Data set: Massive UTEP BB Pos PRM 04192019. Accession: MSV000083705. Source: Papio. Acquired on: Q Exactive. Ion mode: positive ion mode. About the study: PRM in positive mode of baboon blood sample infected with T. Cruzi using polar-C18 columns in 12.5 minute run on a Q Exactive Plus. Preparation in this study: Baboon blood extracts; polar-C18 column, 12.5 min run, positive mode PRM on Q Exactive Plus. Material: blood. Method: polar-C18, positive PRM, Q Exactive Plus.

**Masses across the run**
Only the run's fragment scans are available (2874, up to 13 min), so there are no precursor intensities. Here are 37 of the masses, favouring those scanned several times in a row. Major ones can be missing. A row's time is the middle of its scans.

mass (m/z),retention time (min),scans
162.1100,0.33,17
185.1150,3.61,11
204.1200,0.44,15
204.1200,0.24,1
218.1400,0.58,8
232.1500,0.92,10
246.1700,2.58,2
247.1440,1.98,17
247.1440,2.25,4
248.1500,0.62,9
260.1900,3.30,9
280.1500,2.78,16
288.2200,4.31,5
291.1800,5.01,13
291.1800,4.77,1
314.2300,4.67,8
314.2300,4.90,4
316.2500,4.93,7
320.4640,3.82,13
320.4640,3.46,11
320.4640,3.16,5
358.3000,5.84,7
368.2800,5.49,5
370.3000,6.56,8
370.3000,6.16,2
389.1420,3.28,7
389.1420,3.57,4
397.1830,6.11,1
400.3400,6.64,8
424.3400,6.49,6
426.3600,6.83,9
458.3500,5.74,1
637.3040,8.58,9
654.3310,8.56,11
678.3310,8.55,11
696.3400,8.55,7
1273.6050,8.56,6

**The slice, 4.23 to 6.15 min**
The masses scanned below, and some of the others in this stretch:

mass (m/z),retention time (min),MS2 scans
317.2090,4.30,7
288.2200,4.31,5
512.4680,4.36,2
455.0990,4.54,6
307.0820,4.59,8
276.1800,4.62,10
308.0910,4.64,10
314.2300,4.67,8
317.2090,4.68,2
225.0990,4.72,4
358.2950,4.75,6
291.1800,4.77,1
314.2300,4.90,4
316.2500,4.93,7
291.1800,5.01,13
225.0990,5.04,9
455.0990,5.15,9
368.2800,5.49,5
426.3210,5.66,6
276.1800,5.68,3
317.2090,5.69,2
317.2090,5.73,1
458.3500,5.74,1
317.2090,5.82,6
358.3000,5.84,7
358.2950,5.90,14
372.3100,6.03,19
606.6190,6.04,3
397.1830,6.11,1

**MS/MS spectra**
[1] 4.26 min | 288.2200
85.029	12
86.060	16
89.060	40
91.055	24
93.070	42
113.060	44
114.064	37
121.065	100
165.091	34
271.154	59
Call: Fragments with one fitting formula: 89.060 C4H9O2+, 86.060 C4H8NO+, 85.029 C4H5O2+. Commonly read as 89.060 (polyethylene glycol unit), though other structures fit.

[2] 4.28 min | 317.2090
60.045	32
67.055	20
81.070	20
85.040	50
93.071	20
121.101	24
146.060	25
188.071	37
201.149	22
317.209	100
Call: Tentative composition C20H29O3+. This scan alone may not settle the call. Confidence 0.70.
Assigned peaks:
317.209: precursor
201.149: C11H21O3+
121.101: C9H13+
93.071: C7H9+
81.070: C6H9+
67.055: C5H7+

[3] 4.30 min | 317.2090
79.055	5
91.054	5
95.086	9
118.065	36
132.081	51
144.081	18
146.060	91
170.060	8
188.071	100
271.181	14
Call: Tentative composition C20H29O3+. This scan alone may not settle the call. Some main peaks are unassigned, so the spectrum may be mixed.

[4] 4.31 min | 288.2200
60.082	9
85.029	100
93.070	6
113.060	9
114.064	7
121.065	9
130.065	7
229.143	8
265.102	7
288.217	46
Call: Tentative composition C15H30NO4+. Confidence 0.80.
Assigned peaks:
288.217: precursor
229.143: C12H21O4+ loss of C3H9N
130.065: C9H8N+
121.065: C8H9O+
113.060: C6H9O2+
93.070: C7H9+
85.029: C4H5O2+
60.082: C3H10N+

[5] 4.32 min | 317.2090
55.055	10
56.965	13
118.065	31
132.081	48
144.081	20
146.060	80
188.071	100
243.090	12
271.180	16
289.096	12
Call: Tentative composition C20H29O3+. This scan alone may not settle the call. Some main peaks are unassigned, so the spectrum may be mixed.

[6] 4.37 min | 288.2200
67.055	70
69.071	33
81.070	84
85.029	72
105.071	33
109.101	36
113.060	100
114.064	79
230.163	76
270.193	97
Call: Fragments with one fitting formula: 109.101 C8H13+, 85.029 C4H5O2+, 81.070 C6H9+, 69.071 C5H9+, 67.055 C5H7+.

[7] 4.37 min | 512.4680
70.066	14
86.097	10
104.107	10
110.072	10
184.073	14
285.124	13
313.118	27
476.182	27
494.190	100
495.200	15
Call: Fragments with one fitting formula: 104.107 C5H14NO+, 86.097 C5H12N+, 70.066 C4H8N+.

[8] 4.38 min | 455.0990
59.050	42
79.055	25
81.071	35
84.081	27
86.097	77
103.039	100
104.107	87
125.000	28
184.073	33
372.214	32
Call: Fragments with one fitting formula: 104.107 C5H14NO+, 103.039 C4H7O3+, 86.097 C5H12N+, 84.081 C5H10N+, 81.071 C6H9+, 79.055 C6H7+, 59.050 C3H7O+. Commonly read as 104.107 (choline), 84.081 (lysine or pipecolate immonium), though other structures fit.

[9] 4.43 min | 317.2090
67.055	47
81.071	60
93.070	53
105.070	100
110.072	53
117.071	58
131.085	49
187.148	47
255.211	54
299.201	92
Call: Losses from the precursor: H2O to 299.201. Fragments with one fitting formula: 117.071 C9H9+, 105.070 C8H9+, 93.070 C7H9+, 81.071 C6H9+, 67.055 C5H7+.

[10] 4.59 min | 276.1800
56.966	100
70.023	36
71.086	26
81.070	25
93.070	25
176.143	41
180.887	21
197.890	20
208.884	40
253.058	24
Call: Tentative composition C13H26NO5+. This scan alone may not settle the call.

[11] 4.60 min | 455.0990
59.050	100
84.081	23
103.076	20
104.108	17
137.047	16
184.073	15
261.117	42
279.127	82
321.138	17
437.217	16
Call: Fragments with one fitting formula: 104.108 C5H14NO+, 84.081 C5H10N+, 59.050 C3H7O+. Commonly read as 104.108 (choline), 84.081 (lysine or pipecolate immonium), though other structures fit.

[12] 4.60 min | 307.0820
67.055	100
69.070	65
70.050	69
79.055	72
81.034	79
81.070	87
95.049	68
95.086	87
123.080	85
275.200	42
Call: Fragments with one fitting formula: 95.086 C7H11+, 81.070 C6H9+, 79.055 C6H7+, 69.070 C5H9+, 67.055 C5H7+. Ranked ion formulas (unconfirmed): C15H15O7+, score 0.44; C16H11N4O3+, score 0.11.

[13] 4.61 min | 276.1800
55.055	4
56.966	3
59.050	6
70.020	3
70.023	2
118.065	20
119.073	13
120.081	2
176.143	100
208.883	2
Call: Tentative composition C13H26NO5+. This scan alone may not settle the call. Confidence 0.81.
Assigned peaks:
176.143: C12H18N+
118.065: C8H8N+
59.050: C3H7O+
55.055: C4H7+

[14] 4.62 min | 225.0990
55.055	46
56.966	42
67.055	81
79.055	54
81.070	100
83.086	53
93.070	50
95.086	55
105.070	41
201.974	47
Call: Fragments with one fitting formula: 105.070 C8H9+, 95.086 C7H11+, 93.070 C7H9+, 83.086 C6H11+, 81.070 C6H9+, 79.055 C6H7+, 67.055 C5H7+, 55.055 C4H7+.

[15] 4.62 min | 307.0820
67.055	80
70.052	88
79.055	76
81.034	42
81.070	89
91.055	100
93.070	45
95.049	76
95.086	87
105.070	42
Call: Fragments with one fitting formula: 105.070 C8H9+, 95.086 C7H11+, 93.070 C7H9+, 91.055 C7H7+, 81.070 C6H9+, 79.055 C6H7+, 67.055 C5H7+. Commonly read as 91.055 (benzyl or tropylium), though other structures fit.

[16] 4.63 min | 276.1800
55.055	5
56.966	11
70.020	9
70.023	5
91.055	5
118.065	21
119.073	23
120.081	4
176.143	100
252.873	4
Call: Tentative composition C13H26NO5+. This scan alone may not settle the call. Confidence 0.83.
Assigned peaks:
176.143: C12H18N+
118.065: C8H8N+
91.055: C7H7+
55.055: C4H7+

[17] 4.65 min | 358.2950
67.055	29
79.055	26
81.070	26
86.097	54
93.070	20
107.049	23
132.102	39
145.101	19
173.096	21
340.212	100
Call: Tentative composition C20H40NO4+. This scan alone may not settle the call. Confidence 0.87.
Assigned peaks:
173.096: C12H13O+
145.101: C11H13+
132.102: C6H14NO2+
107.049: C7H7O+
93.070: C7H9+
86.097: C5H12N+
81.070: C6H9+
79.055: C6H7+
67.055: C5H7+

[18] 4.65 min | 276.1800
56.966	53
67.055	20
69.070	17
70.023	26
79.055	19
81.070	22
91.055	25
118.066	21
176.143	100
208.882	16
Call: Tentative composition C13H26NO5+. This scan alone may not settle the call. Confidence 0.83.
Assigned peaks:
176.143: C12H18N+
118.066: C8H8N+
91.055: C7H7+
81.070: C6H9+
79.055: C6H7+
69.070: C5H9+
67.055: C5H7+

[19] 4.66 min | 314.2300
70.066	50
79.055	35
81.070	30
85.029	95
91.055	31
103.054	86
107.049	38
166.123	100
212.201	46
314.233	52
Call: Tentative composition C17H32NO4+. This scan alone may not settle the call. Confidence 0.75.
Assigned peaks:
314.233: precursor
212.201: C13H26NO+
166.123: C10H16NO+
107.049: C7H7O+
103.054: C8H7+
91.055: C7H7+
85.029: C4H5O2+
81.070: C6H9+
79.055: C6H7+
70.066: C4H8N+

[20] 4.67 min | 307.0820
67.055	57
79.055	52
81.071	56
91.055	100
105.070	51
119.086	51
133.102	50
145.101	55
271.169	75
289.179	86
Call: Tentative composition C15H15O7+. The call may need more than this one scan. Confidence 0.55.
Assigned peaks:
145.101: C11H13+
119.086: C9H11+
105.070: C8H9+
91.055: C7H7+
81.071: C6H9+
79.055: C6H7+
67.055: C5H7+

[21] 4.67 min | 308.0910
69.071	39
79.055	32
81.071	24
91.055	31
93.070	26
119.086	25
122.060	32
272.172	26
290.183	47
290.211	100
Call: Fragments with one fitting formula: 93.070 C7H9+, 91.055 C7H7+, 81.071 C6H9+, 79.055 C6H7+, 69.071 C5H9+. Commonly read as 91.055 (benzyl or tropylium), though other structures fit.

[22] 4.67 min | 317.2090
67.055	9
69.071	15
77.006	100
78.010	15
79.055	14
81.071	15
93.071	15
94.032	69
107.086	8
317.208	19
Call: Ion formula C20H29O3+; adduct and structure open. This scan alone may not settle the call. Some main peaks are unassigned, so the spectrum may be mixed.

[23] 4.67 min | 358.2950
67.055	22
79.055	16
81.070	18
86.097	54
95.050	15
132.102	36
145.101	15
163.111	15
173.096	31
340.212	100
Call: Tentative composition C20H40NO4+. This scan alone may not settle the call. Confidence 0.80.
Assigned peaks:
173.096: C12H13O+
163.111: C11H15O+
145.101: C11H13+
132.102: C6H14NO2+
95.050: C6H7O+
86.097: C5H12N+
81.070: C6H9+
79.055: C6H7+
67.055: C5H7+

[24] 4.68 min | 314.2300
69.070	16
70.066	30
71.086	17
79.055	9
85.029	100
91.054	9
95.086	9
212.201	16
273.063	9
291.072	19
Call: Tentative composition C17H32NO4+. Confidence 0.74.
Assigned peaks:
212.201: C13H26NO+
95.086: C7H11+
91.054: C7H7+
85.029: C4H5O2+
79.055: C6H7+
71.086: C5H11+
70.066: C4H8N+
69.070: C5H9+

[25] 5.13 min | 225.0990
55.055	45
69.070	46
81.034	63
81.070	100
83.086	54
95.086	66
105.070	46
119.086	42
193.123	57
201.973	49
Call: Fragments with one fitting formula: 119.086 C9H11+, 105.070 C8H9+, 95.086 C7H11+, 83.086 C6H11+, 81.070 C6H9+, 69.070 C5H9+, 55.055 C4H7+. Ranked ion formulas (unconfirmed): C9H13N4O3+, score 0.16.

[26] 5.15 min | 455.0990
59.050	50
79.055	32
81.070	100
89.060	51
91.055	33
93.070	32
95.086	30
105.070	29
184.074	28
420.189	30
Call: Fragments with one fitting formula: 95.086 C7H11+, 93.070 C7H9+, 91.055 C7H7+, 89.060 C4H9O2+, 81.070 C6H9+, 79.055 C6H7+, 59.050 C3H7O+. Commonly read as 91.055 (benzyl or tropylium), 89.060 (polyethylene glycol unit), though other structures fit.

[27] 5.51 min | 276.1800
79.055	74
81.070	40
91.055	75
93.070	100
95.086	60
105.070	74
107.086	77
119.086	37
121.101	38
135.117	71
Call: Tentative composition C13H26NO5+. Confidence 0.81.
Assigned peaks:
135.117: C10H15+
121.101: C9H13+
119.086: C9H11+
107.086: C8H11+
105.070: C8H9+
95.086: C7H11+
93.070: C7H9+
91.055: C7H7+
81.070: C6H9+
79.055: C6H7+

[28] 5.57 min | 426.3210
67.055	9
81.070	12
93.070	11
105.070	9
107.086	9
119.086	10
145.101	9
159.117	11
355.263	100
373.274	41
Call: [M+NH4]+ of cholic acid (C24H40O5); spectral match. CC(CCC(=O)O)C1CCC2C3C(O)CC4CC(O)CCC4(C)C3CC(O)C12C. Compound class: Steroids and steroid derivatives.
Assigned peaks:
373.274: C24H37O3+ loss of 2 H2O + NH3
355.263: C24H35O2+
159.117: C12H15+
145.101: C11H13+
119.086: C9H11+
107.086: C8H11+
105.070: C8H9+
93.070: C7H9+
81.070: C6H9+
67.055: C5H7+

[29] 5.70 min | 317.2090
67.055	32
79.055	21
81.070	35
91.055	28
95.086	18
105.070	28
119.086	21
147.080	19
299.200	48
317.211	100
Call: Ion formula C20H29O3+; adduct and structure open. Confidence 1.00.
Assigned peaks:
317.211: precursor
299.200: C20H27O2+ loss of H2O
147.080: C10H11O+
119.086: C9H11+
105.070: C8H9+
95.086: C7H11+
91.055: C7H7+
81.070: C6H9+
79.055: C6H7+
67.055: C5H7+

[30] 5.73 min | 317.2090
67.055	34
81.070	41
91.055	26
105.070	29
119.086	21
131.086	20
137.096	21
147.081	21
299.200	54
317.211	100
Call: Ion formula C20H29O3+; adduct and structure open. Confidence 1.00.
Assigned peaks:
317.211: precursor
299.200: C20H27O2+ loss of H2O
147.081: C10H11O+
137.096: C9H13O+
131.086: C10H11+
119.086: C9H11+
105.070: C8H9+
91.055: C7H7+
81.070: C6H9+
67.055: C5H7+

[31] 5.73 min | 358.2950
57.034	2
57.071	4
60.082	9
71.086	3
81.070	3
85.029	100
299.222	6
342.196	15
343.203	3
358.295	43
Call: acylcarnitine; CAR 13:0; C20H39NO4; [M+H]+. The spectrum gives chain length, not branching or attachment site.
Assigned peaks:
358.295: precursor
299.222: C17H31O4+ loss of C3H9N
85.029: C4H5O2+
60.082: C3H10N+

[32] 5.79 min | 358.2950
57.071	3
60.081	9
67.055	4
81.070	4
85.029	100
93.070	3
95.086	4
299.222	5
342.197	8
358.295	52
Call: acylcarnitine; CAR 13:0; C20H39NO4; [M+H]+.
Assigned peaks:
358.295: precursor
299.222: C17H31O4+ loss of C3H9N
95.086: C7H11+
85.029: C4H5O2+
81.070: C6H9+
67.055: C5H7+
60.081: C3H10N+

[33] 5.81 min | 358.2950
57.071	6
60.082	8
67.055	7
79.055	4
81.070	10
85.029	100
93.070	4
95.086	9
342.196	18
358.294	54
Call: [M+H]+ of CAR 13:0, C20H39NO4 (rule-based lipid annotation).
Assigned peaks:
358.294: precursor
95.086: C7H11+
85.029: C4H5O2+
81.070: C6H9+
67.055: C5H7+
60.082: C3H10N+
57.071: C4H9+

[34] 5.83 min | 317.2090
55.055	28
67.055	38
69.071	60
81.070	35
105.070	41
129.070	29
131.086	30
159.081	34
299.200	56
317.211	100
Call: Ion formula C20H29O3+; adduct and structure open. Confidence 0.97.
Assigned peaks:
317.211: precursor
299.200: C20H27O2+ loss of H2O
159.081: C11H11O+
131.086: C10H11+
129.070: C10H9+
105.070: C8H9+
81.070: C6H9+
69.071: C5H9+
67.055: C5H7+
55.055: C4H7+

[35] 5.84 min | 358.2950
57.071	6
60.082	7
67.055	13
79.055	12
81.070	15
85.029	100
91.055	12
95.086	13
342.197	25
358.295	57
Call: acylcarnitine; CAR 13:0; C20H39NO4; [M+H]+.
Assigned peaks:
358.295: precursor
95.086: C7H11+
91.055: C7H7+
85.029: C4H5O2+
81.070: C6H9+
79.055: C6H7+
67.055: C5H7+
60.082: C3H10N+
57.071: C4H9+

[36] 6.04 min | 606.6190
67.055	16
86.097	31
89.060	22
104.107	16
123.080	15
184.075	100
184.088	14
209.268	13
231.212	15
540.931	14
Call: Precursor ion composition C40H80NO2+; no structure assigned.
Assigned peaks:
231.212: C17H27+
123.080: C8H11O+
104.107: C5H14NO+
86.097: C5H12N+
67.055: C5H7+

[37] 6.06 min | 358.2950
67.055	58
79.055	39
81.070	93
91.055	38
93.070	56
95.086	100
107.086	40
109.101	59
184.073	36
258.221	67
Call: Level 4: C20H40NO4+.
Assigned peaks:
258.221: C18H28N+
109.101: C8H13+
107.086: C8H11+
95.086: C7H11+
93.070: C7H9+
91.055: C7H7+
81.070: C6H9+
79.055: C6H7+
67.055: C5H7+

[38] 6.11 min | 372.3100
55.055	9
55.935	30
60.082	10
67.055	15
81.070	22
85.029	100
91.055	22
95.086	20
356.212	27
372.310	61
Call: Ion formula C21H42NO4+; adduct and structure open. Confidence 0.98. Likely class: Fatty Acyls.
Assigned peaks:
372.310: precursor
95.086: C7H11+
91.055: C7H7+
85.029: C4H5O2+
81.070: C6H9+
67.055: C5H7+
60.082: C3H10N+
55.055: C4H7+

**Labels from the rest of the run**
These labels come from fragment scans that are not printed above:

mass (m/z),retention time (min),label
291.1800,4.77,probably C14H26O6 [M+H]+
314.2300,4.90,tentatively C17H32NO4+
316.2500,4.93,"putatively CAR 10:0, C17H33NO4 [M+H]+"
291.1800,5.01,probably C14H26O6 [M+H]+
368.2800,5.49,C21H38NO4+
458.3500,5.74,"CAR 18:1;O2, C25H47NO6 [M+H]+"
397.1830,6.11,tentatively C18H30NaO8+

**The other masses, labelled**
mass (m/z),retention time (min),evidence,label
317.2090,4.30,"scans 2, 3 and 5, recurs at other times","tentatively C20H29O3+ (perhaps background, or a peak's tail)"
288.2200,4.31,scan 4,tentatively C15H30NO4+
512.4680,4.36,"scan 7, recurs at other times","not assigned (perhaps background, or a peak's tail)"
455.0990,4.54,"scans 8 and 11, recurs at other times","not assigned (perhaps background, or a peak's tail)"
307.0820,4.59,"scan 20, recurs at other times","tentatively C15H15O7+ (perhaps background, or a peak's tail)"
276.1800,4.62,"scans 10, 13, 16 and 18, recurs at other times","tentatively C13H26NO5+ (perhaps background, or a peak's tail)"
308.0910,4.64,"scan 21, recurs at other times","not assigned (perhaps background, or a peak's tail)"
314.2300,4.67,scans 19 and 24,tentatively C17H32NO4+
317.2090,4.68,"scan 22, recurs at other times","probably C20H29O3+ (the spectrum may be mixed) (perhaps background, or a peak's tail)"
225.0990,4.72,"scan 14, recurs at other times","not assigned (perhaps background, or a peak's tail)"
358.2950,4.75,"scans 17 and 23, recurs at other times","tentatively C20H40NO4+ (perhaps background, or a peak's tail)"
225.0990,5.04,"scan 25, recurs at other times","not assigned (perhaps background, or a peak's tail)"
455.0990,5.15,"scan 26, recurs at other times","not assigned (perhaps background, or a peak's tail)"
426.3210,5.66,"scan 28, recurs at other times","putatively cholic acid, C24H40O5 [M+NH4]+ (perhaps background, or a peak's tail)"
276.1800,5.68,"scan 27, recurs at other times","tentatively C13H26NO5+ (perhaps background, or a peak's tail)"
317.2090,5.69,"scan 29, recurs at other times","C20H29O3+ (perhaps background, or a peak's tail)"
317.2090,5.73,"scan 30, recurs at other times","C20H29O3+ (perhaps background, or a peak's tail)"
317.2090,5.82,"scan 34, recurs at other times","C20H29O3+ (perhaps background, or a peak's tail)"
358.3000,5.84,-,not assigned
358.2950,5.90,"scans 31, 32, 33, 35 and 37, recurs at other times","CAR 13:0, C20H39NO4 [M+H]+ (perhaps background, or a peak's tail)"
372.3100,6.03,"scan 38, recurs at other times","C21H42NO4+ (perhaps background, or a peak's tail)"
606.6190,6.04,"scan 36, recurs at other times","C40H80NO2+ (perhaps background, or a peak's tail)"